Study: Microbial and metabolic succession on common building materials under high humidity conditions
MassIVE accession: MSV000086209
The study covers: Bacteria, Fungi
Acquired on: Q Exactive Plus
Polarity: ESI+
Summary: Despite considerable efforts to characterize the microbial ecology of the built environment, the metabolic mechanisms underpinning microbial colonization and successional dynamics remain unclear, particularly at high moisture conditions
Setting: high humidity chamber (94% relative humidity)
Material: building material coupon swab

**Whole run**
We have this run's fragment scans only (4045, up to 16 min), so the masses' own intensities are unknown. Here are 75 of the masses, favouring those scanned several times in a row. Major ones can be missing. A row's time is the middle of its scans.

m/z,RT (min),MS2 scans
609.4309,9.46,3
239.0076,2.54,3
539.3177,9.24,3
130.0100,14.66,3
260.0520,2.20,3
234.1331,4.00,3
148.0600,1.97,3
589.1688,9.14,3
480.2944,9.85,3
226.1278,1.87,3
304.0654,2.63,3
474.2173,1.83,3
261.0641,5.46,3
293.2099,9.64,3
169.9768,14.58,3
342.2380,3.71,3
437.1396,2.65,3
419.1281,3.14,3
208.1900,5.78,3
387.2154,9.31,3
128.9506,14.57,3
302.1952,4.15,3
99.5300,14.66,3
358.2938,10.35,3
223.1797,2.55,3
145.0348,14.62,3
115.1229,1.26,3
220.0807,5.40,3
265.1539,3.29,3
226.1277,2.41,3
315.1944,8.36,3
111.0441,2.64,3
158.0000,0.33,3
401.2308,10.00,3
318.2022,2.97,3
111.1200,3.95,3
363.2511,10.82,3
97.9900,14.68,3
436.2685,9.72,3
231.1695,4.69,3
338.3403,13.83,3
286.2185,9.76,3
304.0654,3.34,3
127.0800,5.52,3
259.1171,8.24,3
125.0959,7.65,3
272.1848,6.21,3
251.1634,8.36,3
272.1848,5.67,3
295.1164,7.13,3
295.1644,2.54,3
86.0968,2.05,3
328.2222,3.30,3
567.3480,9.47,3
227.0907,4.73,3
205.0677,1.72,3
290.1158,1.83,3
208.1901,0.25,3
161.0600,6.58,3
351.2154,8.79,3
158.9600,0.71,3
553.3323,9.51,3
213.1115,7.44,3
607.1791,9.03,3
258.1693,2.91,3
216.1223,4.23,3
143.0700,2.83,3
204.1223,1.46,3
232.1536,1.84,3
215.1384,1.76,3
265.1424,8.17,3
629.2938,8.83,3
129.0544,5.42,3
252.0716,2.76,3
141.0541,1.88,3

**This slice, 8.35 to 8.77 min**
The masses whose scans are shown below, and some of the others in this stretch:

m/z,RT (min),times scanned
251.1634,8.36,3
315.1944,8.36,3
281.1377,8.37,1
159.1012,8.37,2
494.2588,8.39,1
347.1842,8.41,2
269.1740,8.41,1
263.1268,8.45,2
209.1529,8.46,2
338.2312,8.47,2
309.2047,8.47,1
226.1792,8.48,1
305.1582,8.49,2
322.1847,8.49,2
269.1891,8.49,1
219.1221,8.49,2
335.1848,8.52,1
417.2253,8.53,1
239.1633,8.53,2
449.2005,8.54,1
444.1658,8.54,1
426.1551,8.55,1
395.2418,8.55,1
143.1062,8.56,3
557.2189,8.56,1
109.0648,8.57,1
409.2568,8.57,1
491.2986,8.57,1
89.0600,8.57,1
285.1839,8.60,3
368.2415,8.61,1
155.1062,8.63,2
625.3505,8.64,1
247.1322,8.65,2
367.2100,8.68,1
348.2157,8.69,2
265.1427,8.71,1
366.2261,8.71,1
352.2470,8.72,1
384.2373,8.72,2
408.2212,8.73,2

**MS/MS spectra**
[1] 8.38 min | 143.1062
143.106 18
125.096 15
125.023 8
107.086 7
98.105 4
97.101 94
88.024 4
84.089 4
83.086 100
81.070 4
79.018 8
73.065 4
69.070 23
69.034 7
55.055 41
Ion C8H15O2+, likely [M+H]+ of C8H14O2; structure open.
Peak assignments:
- m/z 55.055 C4H7+ loss of C4H8O2
- m/z 69.034 C4H5O+ loss of C4H10O
- m/z 69.070 C5H9+ loss of C3H6O2
- m/z 73.065 C4H9O+ loss of C4H6O
- m/z 81.070 C6H9+ loss of C2H6O2
- m/z 83.086 C6H11+ loss of C2H4O2
- m/z 97.101 C7H13+ loss of CH2O2
- m/z 107.086 C8H11+ loss of 2 H2O
- m/z 125.096 C8H13O+ loss of H2O
- m/z 143.106 C8H15O2+ precursor

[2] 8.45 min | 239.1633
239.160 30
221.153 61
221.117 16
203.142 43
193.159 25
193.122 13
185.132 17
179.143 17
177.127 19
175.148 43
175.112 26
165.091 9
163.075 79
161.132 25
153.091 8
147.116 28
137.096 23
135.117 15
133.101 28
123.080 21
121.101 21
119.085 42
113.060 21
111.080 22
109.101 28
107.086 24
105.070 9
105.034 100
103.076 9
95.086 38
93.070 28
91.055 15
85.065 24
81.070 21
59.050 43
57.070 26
Ion C14H23O3+, likely [M+H]+ of C14H22O3; structure open.
Peak assignments:
- m/z 57.070 C4H9+ loss of C10H14O3
- m/z 59.050 C3H7O+ loss of C11H16O2
- m/z 81.070 C6H9+ loss of C8H14O3
- m/z 85.065 C5H9O+ loss of C9H14O2
- m/z 91.055 C7H7+ loss of C7H16O3
- m/z 93.070 C7H9+ loss of C7H14O3
- m/z 95.086 C7H11+ loss of C7H12O3
- m/z 103.076 C5H11O2+ loss of C9H12O
- m/z 105.034 C7H5O+
- m/z 105.070 C8H9+ loss of C6H14O3
- m/z 107.086 C8H11+ loss of C6H12O3
- m/z 109.101 C8H13+ loss of C6H10O3
- m/z 111.080 C7H11O+ loss of C7H12O2
- m/z 113.060 C6H9O2+ loss of C8H14O
- m/z 119.085 C9H11+ loss of C5H12O3
- m/z 121.101 C9H13+ loss of C5H10O3
- m/z 123.080 C8H11O+ loss of C6H12O2
- m/z 133.101 C10H13+ loss of C4H10O3
- m/z 135.117 C10H15+ loss of C4H8O3
- m/z 137.096 C9H13O+ loss of C5H10O2
- m/z 147.116 C11H15+ loss of C3H8O3
- m/z 153.091 C9H13O2+ loss of C5H10O
- m/z 161.132 C12H17+ loss of C2H6O3
- m/z 165.091 C10H13O2+ loss of C4H10O
- m/z 175.112 C12H15O+
- m/z 175.148 C13H19+ loss of CH2O2 + H2O
- m/z 177.127 C12H17O+ loss of C2H6O2
- m/z 179.143 C12H19O+ loss of C2H4O2
- m/z 185.132 C14H17+ loss of 3 H2O
- m/z 193.122 C12H17O2+ loss of C2H6O
- m/z 193.159 C13H21O+ loss of CH2O2
- m/z 203.142 C14H19O+ loss of 2 H2O
- m/z 221.153 C14H21O2+ loss of H2O

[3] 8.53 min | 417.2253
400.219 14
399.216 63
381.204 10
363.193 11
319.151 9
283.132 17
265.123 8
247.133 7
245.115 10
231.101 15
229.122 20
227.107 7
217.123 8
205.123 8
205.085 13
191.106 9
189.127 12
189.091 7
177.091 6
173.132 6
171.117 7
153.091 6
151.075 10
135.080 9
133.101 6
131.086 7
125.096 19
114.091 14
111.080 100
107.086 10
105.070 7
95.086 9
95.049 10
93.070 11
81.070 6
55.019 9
Ion C24H33O6+, likely [M+H]+ of C24H32O6; structure open.
Possible structures for C24H32O6 [M+H]+ (probability):
- COc1cc(OC)c2c(c1)C(CCC=CCC1CCCC3(CCC(C)O3)O1)OC2=O (0.07)
- Verrucosidin, COc1c(C)c(C2(C)OC2C(C)=CC(C)=CC2(C)OC(C)C3(C)OC23)oc(=O)c1C (0.05)
- none of these (0.88)
Peak assignments:
- m/z 55.019 C3H3O+
- m/z 81.070 C6H9+
- m/z 93.070 C7H9+
- m/z 95.049 C6H7O+
- m/z 95.086 C7H11+
- m/z 105.070 C8H9+
- m/z 107.086 C8H11+
- m/z 111.080 C7H11O+
- m/z 125.096 C8H13O+
- m/z 131.086 C10H11+
- m/z 133.101 C10H13+
- m/z 135.080 C9H11O+
- m/z 151.075 C9H11O2+
- m/z 153.091 C9H13O2+
- m/z 171.117 C13H15+
- m/z 173.132 C13H17+
- m/z 177.091 C11H13O2+
- m/z 189.091 C12H13O2+
- m/z 189.127 C13H17O+
- m/z 191.106 C12H15O2+
- m/z 205.085 C12H13O3+
- m/z 205.123 C13H17O2+
- m/z 217.123 C14H17O2+
- m/z 227.107 C15H15O2+ loss of C9H18O4
- m/z 229.122 C15H17O2+ loss of C9H16O4
- m/z 231.101 C14H15O3+ loss of C10H18O3
- m/z 247.133 C15H19O3+ loss of C9H14O3
- m/z 283.132 C18H19O3+ loss of C6H14O3
- m/z 399.216 C24H31O5+ loss of H2O

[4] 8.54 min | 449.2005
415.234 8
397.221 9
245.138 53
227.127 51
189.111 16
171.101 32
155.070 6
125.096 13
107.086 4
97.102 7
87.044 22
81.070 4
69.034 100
Tentative composition C20H33O11+. Another ion of the same compound would help confirm this.
Peak assignments:
- m/z 69.034 C4H5O+
- m/z 81.070 C6H9+
- m/z 87.044 C4H7O2+
- m/z 97.102 C7H13+
- m/z 107.086 C8H11+
- m/z 125.096 C8H13O+
- m/z 155.070 C8H11O3+
- m/z 171.101 C9H15O3+
- m/z 189.111 C9H17O4+
- m/z 227.127 C12H19O4+
- m/z 245.138 C12H21O5+

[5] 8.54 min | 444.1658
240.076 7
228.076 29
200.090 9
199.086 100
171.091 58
[M+H]+ of C24H21N5O4. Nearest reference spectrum BRD-K35234321-001-01-9, CC1C(=O)N2c3ccccc3C3(O)CC4C(=O)NC(C)(c5nc6ccccc6c(=O)n54)N1C23; the fit is partial, so an isomer is as likely. Class: Organoheterocyclic compounds / Diazanaphthalenes.
Peak assignments:
- m/z 171.091 C11H11N2+
- m/z 199.086 C12H11N2O+
- m/z 228.076 C12H10N3O2+
- m/z 240.076 C13H10N3O2+

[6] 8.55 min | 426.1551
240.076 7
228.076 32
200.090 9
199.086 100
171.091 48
Appears at about the same time as scan 5, and together they fit one molecule, C24H21N5O4, as [M+H]+ there and [M+H-H2O]+ here. The ion is then C24H20N5O3+.
Peak assignments:
- m/z 171.091 C11H11N2+
- m/z 199.086 C12H11N2O+
- m/z 228.076 C12H10N3O2+ loss of C12H10N2O
- m/z 240.076 C13H10N3O2+ loss of C11H10N2O

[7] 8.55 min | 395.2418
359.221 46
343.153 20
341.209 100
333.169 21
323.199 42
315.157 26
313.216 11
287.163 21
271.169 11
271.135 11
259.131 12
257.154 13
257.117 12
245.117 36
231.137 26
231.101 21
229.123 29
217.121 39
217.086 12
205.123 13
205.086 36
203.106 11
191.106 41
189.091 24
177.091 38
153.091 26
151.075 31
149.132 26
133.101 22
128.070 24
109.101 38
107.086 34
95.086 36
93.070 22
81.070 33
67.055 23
Ion C22H35O6+, likely [M+H]+ of C22H34O6; structure open.
Peak assignments:
- m/z 67.055 C5H7+
- m/z 81.070 C6H9+
- m/z 93.070 C7H9+
- m/z 95.086 C7H11+
- m/z 107.086 C8H11+
- m/z 109.101 C8H13+
- m/z 133.101 C10H13+
- m/z 149.132 C11H17+
- m/z 151.075 C9H11O2+
- m/z 153.091 C9H13O2+
- m/z 177.091 C11H13O2+
- m/z 189.091 C12H13O2+
- m/z 191.106 C12H15O2+
- m/z 203.106 C13H15O2+ loss of C9H20O4
- m/z 205.086 C12H13O3+ loss of C10H22O3
- m/z 205.123 C13H17O2+ loss of C9H18O4
- m/z 217.086 C13H13O3+
- m/z 217.121 C14H17O2+ loss of C8H18O4
- m/z 231.137 C15H19O2+ loss of C7H16O4
- m/z 313.216 C21H29O2+
- m/z 323.199 C22H27O2+
- m/z 333.169 C19H25O5+
- m/z 359.221 C22H31O4+ loss of 2 H2O

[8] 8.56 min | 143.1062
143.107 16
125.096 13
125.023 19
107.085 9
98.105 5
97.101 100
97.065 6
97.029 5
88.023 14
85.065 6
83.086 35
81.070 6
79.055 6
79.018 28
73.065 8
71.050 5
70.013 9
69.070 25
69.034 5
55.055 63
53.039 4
Ion C8H15O2+, likely [M+H]+ of C8H14O2; structure open.
Peak assignments:
- m/z 53.039 C4H5+ loss of C4H10O2
- m/z 55.055 C4H7+ loss of C4H8O2
- m/z 69.034 C4H5O+ loss of C4H10O
- m/z 69.070 C5H9+ loss of C3H6O2
- m/z 71.050 C4H7O+ loss of C4H8O
- m/z 73.065 C4H9O+ loss of C4H6O
- m/z 79.055 C6H7+
- m/z 81.070 C6H9+ loss of C2H6O2
- m/z 83.086 C6H11+ loss of C2H4O2
- m/z 85.065 C5H9O+ loss of C3H6O
- m/z 97.065 C6H9O+ loss of C2H6O
- m/z 97.101 C7H13+ loss of CH2O2
- m/z 107.085 C8H11+ loss of 2 H2O
- m/z 125.096 C8H13O+ loss of H2O
- m/z 143.107 C8H15O2+ precursor

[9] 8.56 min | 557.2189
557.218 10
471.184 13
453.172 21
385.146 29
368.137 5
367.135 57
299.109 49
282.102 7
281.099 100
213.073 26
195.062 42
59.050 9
Likely CC(O)CC(=O)OC(C)CC(=O)OC(C)CC(=O)OC(C)CC(=O)OC(C)CC(=O)OC(C)CC(=O)O (C24H38O13, [M+Na]+). Likely class: Carboxylic acids and derivatives.
Possible structures for C24H38O13 [M+Na]+ (probability):
- CC(O)CC(=O)OC(C)CC(=O)OC(C)CC(=O)OC(C)CC(=O)OC(C)CC(=O)OC(C)CC(=O)O (0.79)
- none of these (0.21)
Peak assignments:
- m/z 59.050 C3H7O+
- m/z 195.062 C8H12NaO4+
- m/z 213.073 C8H14NaO5+
- m/z 281.099 C12H18NaO6+
- m/z 299.109 C12H20NaO7+
- m/z 367.135 C16H24NaO8+ loss of C8H14O5
- m/z 385.146 C16H26NaO9+ loss of C8H12O4
- m/z 453.172 C20H30NaO10+ loss of C4H8O3
- m/z 557.218 C24H38NaO13+ precursor

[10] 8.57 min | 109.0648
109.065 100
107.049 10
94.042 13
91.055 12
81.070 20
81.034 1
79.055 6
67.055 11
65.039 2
Composition C7H9O+; not identified further.
Peak assignments:
- m/z 65.039 C5H5+ loss of C2H4O
- m/z 67.055 C5H7+ loss of C2H2O
- m/z 79.055 C6H7+ loss of CH2O
- m/z 81.034 C5H5O+ loss of C2H4
- m/z 81.070 C6H9+ loss of CO
- m/z 91.055 C7H7+ loss of H2O
- m/z 94.042 C6H6O+•
- m/z 109.065 C7H9O+ precursor

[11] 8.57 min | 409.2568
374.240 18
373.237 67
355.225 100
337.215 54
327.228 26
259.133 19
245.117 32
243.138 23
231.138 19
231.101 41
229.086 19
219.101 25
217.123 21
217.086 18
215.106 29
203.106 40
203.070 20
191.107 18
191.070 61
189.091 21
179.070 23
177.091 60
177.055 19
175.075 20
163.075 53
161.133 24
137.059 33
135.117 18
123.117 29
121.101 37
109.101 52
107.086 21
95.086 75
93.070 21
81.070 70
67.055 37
Tentative composition C23H37O6+.
Peak assignments:
- m/z 67.055 C5H7+
- m/z 81.070 C6H9+
- m/z 93.070 C7H9+
- m/z 95.086 C7H11+
- m/z 107.086 C8H11+
- m/z 109.101 C8H13+
- m/z 121.101 C9H13+
- m/z 123.117 C9H15+
- m/z 135.117 C10H15+
- m/z 137.059 C8H9O2+
- m/z 161.133 C12H17+
- m/z 163.075 C10H11O2+
- m/z 175.075 C11H11O2+
- m/z 177.055 C10H9O3+
- m/z 177.091 C11H13O2+
- m/z 179.070 C10H11O3+
- m/z 189.091 C12H13O2+
- m/z 191.070 C11H11O3+
- m/z 191.107 C12H15O2+
- m/z 203.070 C12H11O3+
- m/z 203.106 C13H15O2+
- m/z 217.086 C13H13O3+
- m/z 217.123 C14H17O2+ loss of C9H20O4
- m/z 219.101 C13H15O3+ loss of C10H22O3
- m/z 231.138 C15H19O2+ loss of C8H18O4
- m/z 337.215 C23H29O2+
- m/z 373.237 C23H33O4+ loss of 2 H2O

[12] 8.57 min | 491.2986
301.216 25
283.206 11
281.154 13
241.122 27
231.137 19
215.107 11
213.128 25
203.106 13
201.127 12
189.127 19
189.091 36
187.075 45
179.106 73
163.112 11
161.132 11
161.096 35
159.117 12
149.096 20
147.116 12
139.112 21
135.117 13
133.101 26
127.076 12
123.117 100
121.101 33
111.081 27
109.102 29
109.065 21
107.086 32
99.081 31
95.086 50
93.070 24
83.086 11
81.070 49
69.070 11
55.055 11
Tentative composition C28H43O7+.
Peak assignments:
- m/z 55.055 C4H7+
- m/z 69.070 C5H9+
- m/z 81.070 C6H9+
- m/z 83.086 C6H11+
- m/z 93.070 C7H9+
- m/z 95.086 C7H11+
- m/z 99.081 C6H11O+
- m/z 107.086 C8H11+
- m/z 109.065 C7H9O+
- m/z 109.102 C8H13+
- m/z 111.081 C7H11O+
- m/z 121.101 C9H13+
- m/z 123.117 C9H15+
- m/z 127.076 C7H11O2+
- m/z 133.101 C10H13+
- m/z 135.117 C10H15+
- m/z 139.112 C9H15O+
- m/z 147.116 C11H15+
- m/z 149.096 C10H13O+
- m/z 159.117 C12H15+
- m/z 161.096 C11H13O+
- m/z 161.132 C12H17+
- m/z 163.112 C11H15O+
- m/z 179.106 C11H15O2+
- m/z 187.075 C12H11O2+
- m/z 189.091 C12H13O2+
- m/z 189.127 C13H17O+
- m/z 201.127 C14H17O+
- m/z 203.106 C13H15O2+
- m/z 213.128 C15H17O+
- m/z 215.107 C14H15O2+
- m/z 231.137 C15H19O2+
- m/z 241.122 C16H17O2+
- m/z 283.206 C20H27O+
- m/z 301.216 C20H29O2+ loss of C8H14O5

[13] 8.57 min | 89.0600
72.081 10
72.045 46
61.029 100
Composition C4H9O2+; not identified further. Possibly formed in the source.
Peak assignments:
- m/z 61.029 C2H5O2+ loss of C2H4

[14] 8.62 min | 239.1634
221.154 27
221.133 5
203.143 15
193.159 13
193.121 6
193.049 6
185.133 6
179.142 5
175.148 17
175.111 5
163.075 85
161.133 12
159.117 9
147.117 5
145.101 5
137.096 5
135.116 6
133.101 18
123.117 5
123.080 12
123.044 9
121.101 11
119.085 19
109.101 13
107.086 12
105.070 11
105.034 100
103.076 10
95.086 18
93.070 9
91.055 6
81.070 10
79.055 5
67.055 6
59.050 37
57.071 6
Composition C14H23O3+; not identified further.
Peak assignments:
- m/z 57.071 C4H9+ loss of C10H14O3
- m/z 59.050 C3H7O+ loss of C11H16O2
- m/z 67.055 C5H7+ loss of C9H16O3
- m/z 79.055 C6H7+ loss of C8H16O3
- m/z 81.070 C6H9+ loss of C8H14O3
- m/z 91.055 C7H7+ loss of C7H16O3
- m/z 93.070 C7H9+ loss of C7H14O3
- m/z 95.086 C7H11+ loss of C7H12O3
- m/z 103.076 C5H11O2+ loss of C9H12O
- m/z 105.034 C7H5O+
- m/z 105.070 C8H9+ loss of C6H14O3
- m/z 107.086 C8H11+ loss of C6H12O3
- m/z 109.101 C8H13+ loss of C6H10O3
- m/z 119.085 C9H11+ loss of C5H12O3
- m/z 121.101 C9H13+ loss of C5H10O3
- m/z 123.044 C7H7O2+ loss of C7H16O
- m/z 123.080 C8H11O+ loss of C6H12O2
- m/z 123.117 C9H15+ loss of C5H8O3
- m/z 133.101 C10H13+ loss of C4H10O3
- m/z 135.116 C10H15+ loss of C4H8O3
- m/z 137.096 C9H13O+ loss of C5H10O2
- m/z 145.101 C11H13+
- m/z 147.117 C11H15+ loss of C3H8O3
- m/z 159.117 C12H15+
- m/z 161.133 C12H17+ loss of C2H6O3
- m/z 175.111 C12H15O+
- m/z 175.148 C13H19+ loss of CH2O2 + H2O
- m/z 179.142 C12H19O+ loss of C2H4O2
- m/z 185.133 C14H17+ loss of 3 H2O
- m/z 193.121 C12H17O2+ loss of C2H6O
- m/z 193.159 C13H21O+ loss of CH2O2
- m/z 203.143 C14H19O+ loss of 2 H2O
- m/z 221.154 C14H21O2+ loss of H2O

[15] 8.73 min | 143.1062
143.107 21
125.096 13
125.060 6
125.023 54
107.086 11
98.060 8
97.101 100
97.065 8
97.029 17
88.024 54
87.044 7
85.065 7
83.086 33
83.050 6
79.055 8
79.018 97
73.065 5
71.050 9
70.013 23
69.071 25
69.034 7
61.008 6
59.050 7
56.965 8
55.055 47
Ion C8H15O2+, likely [M+H]+ of C8H14O2; structure open.

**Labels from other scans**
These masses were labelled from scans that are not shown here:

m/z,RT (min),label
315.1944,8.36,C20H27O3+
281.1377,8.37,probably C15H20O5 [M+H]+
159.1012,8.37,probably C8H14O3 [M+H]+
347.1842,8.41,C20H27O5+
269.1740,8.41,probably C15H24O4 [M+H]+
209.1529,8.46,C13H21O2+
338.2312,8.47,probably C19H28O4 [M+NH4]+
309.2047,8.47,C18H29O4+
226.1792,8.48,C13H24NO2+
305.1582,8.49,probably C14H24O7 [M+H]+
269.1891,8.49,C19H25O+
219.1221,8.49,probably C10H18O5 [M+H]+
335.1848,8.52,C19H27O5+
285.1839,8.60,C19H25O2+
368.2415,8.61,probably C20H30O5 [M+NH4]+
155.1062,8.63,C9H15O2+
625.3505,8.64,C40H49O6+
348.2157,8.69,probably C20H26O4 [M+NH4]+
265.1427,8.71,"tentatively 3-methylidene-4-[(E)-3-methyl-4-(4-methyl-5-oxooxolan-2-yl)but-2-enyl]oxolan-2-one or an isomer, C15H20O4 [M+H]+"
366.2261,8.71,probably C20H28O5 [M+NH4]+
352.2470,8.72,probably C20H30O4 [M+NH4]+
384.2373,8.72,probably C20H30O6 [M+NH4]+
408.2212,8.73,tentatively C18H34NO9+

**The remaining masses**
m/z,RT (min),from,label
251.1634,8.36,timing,probably [M+H-H2O]+ of the molecule that gives 269.1740 (C15H24O4)
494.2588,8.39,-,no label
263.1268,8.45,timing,probably [M+H-H2O]+ of the molecule that gives 281.1377 (C15H20O5)
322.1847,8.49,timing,probably [M+NH4]+ of the molecule that gives 305.1582 (C14H24O7)
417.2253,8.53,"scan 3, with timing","probably C24H32O6 [M+H]+, though it may just be [M+Na]+ of the molecule that gives 395.2418 (C22H34O6)"
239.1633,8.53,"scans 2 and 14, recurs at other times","probably C14H22O3 [M+H]+ (perhaps background, or a peak's tail)"
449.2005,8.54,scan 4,tentatively C20H33O11+
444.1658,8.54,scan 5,"tentatively BRD-K35234321-001-01-9 or an isomer, C24H21N5O4 [M+H]+"
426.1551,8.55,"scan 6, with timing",probably [M+H-H2O]+ of the molecule that gives 444.1658 (tentatively BRD-K35234321-001-01-9 or an isomer)
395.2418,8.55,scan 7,probably C22H34O6 [M+H]+
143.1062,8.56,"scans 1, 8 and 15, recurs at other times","probably C8H14O2 [M+H]+ (perhaps background, or a peak's tail)"
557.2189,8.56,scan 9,"likely CC(O)CC(=O)OC(C)CC(=O)OC(C)CC(=O)OC(C)CC(=O)OC(C)CC(=O)OC(C)CC(=O)O, C24H38O13 [M+Na]+, usually a lab contaminant"
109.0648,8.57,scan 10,C7H9O+
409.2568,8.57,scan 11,tentatively C23H37O6+
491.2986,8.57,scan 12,tentatively C28H43O7+
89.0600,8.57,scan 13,C4H9O2+
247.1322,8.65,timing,probably [M+H-H2O]+ of the molecule that gives 265.1427 (C15H20O4)
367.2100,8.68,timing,probably [M+H]+ of the molecule that gives 384.2373 (C20H30O6)

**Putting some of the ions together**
- At 8.37 min, 2 masses probably come from one molecule, C15H20O5: 281.1377 [M+H]+ and 263.1268 [M+H-H2O]+.
- At 8.41 min, 2 masses probably come from one molecule, C15H24O4: 269.1740 [M+H]+ and 251.1634 [M+H-H2O]+.
- At 8.49 min, 2 masses probably come from one molecule, C14H24O7: 305.1582 [M+H]+ and 322.1847 [M+NH4]+.
- At 8.54 min, 2 masses probably come from one molecule, tentatively BRD-K35234321-001-01-9 or an isomer (C24H21N5O4): 444.1658 [M+H]+ and 426.1551 [M+H-H2O]+.
- At 8.71 min, 2 masses probably come from one molecule, tentatively 3-methylidene-4-[(E)-3-methyl-4-(4-methyl-5-oxooxolan-2-yl)but-2-enyl]oxolan-2-one or an isomer (C15H20O4): 265.1427 [M+H]+ and 247.1322 [M+H-H2O]+.
- At 8.72 min, 2 masses probably come from one molecule, C20H30O6: 384.2373 [M+NH4]+ and 367.2100 [M+H]+.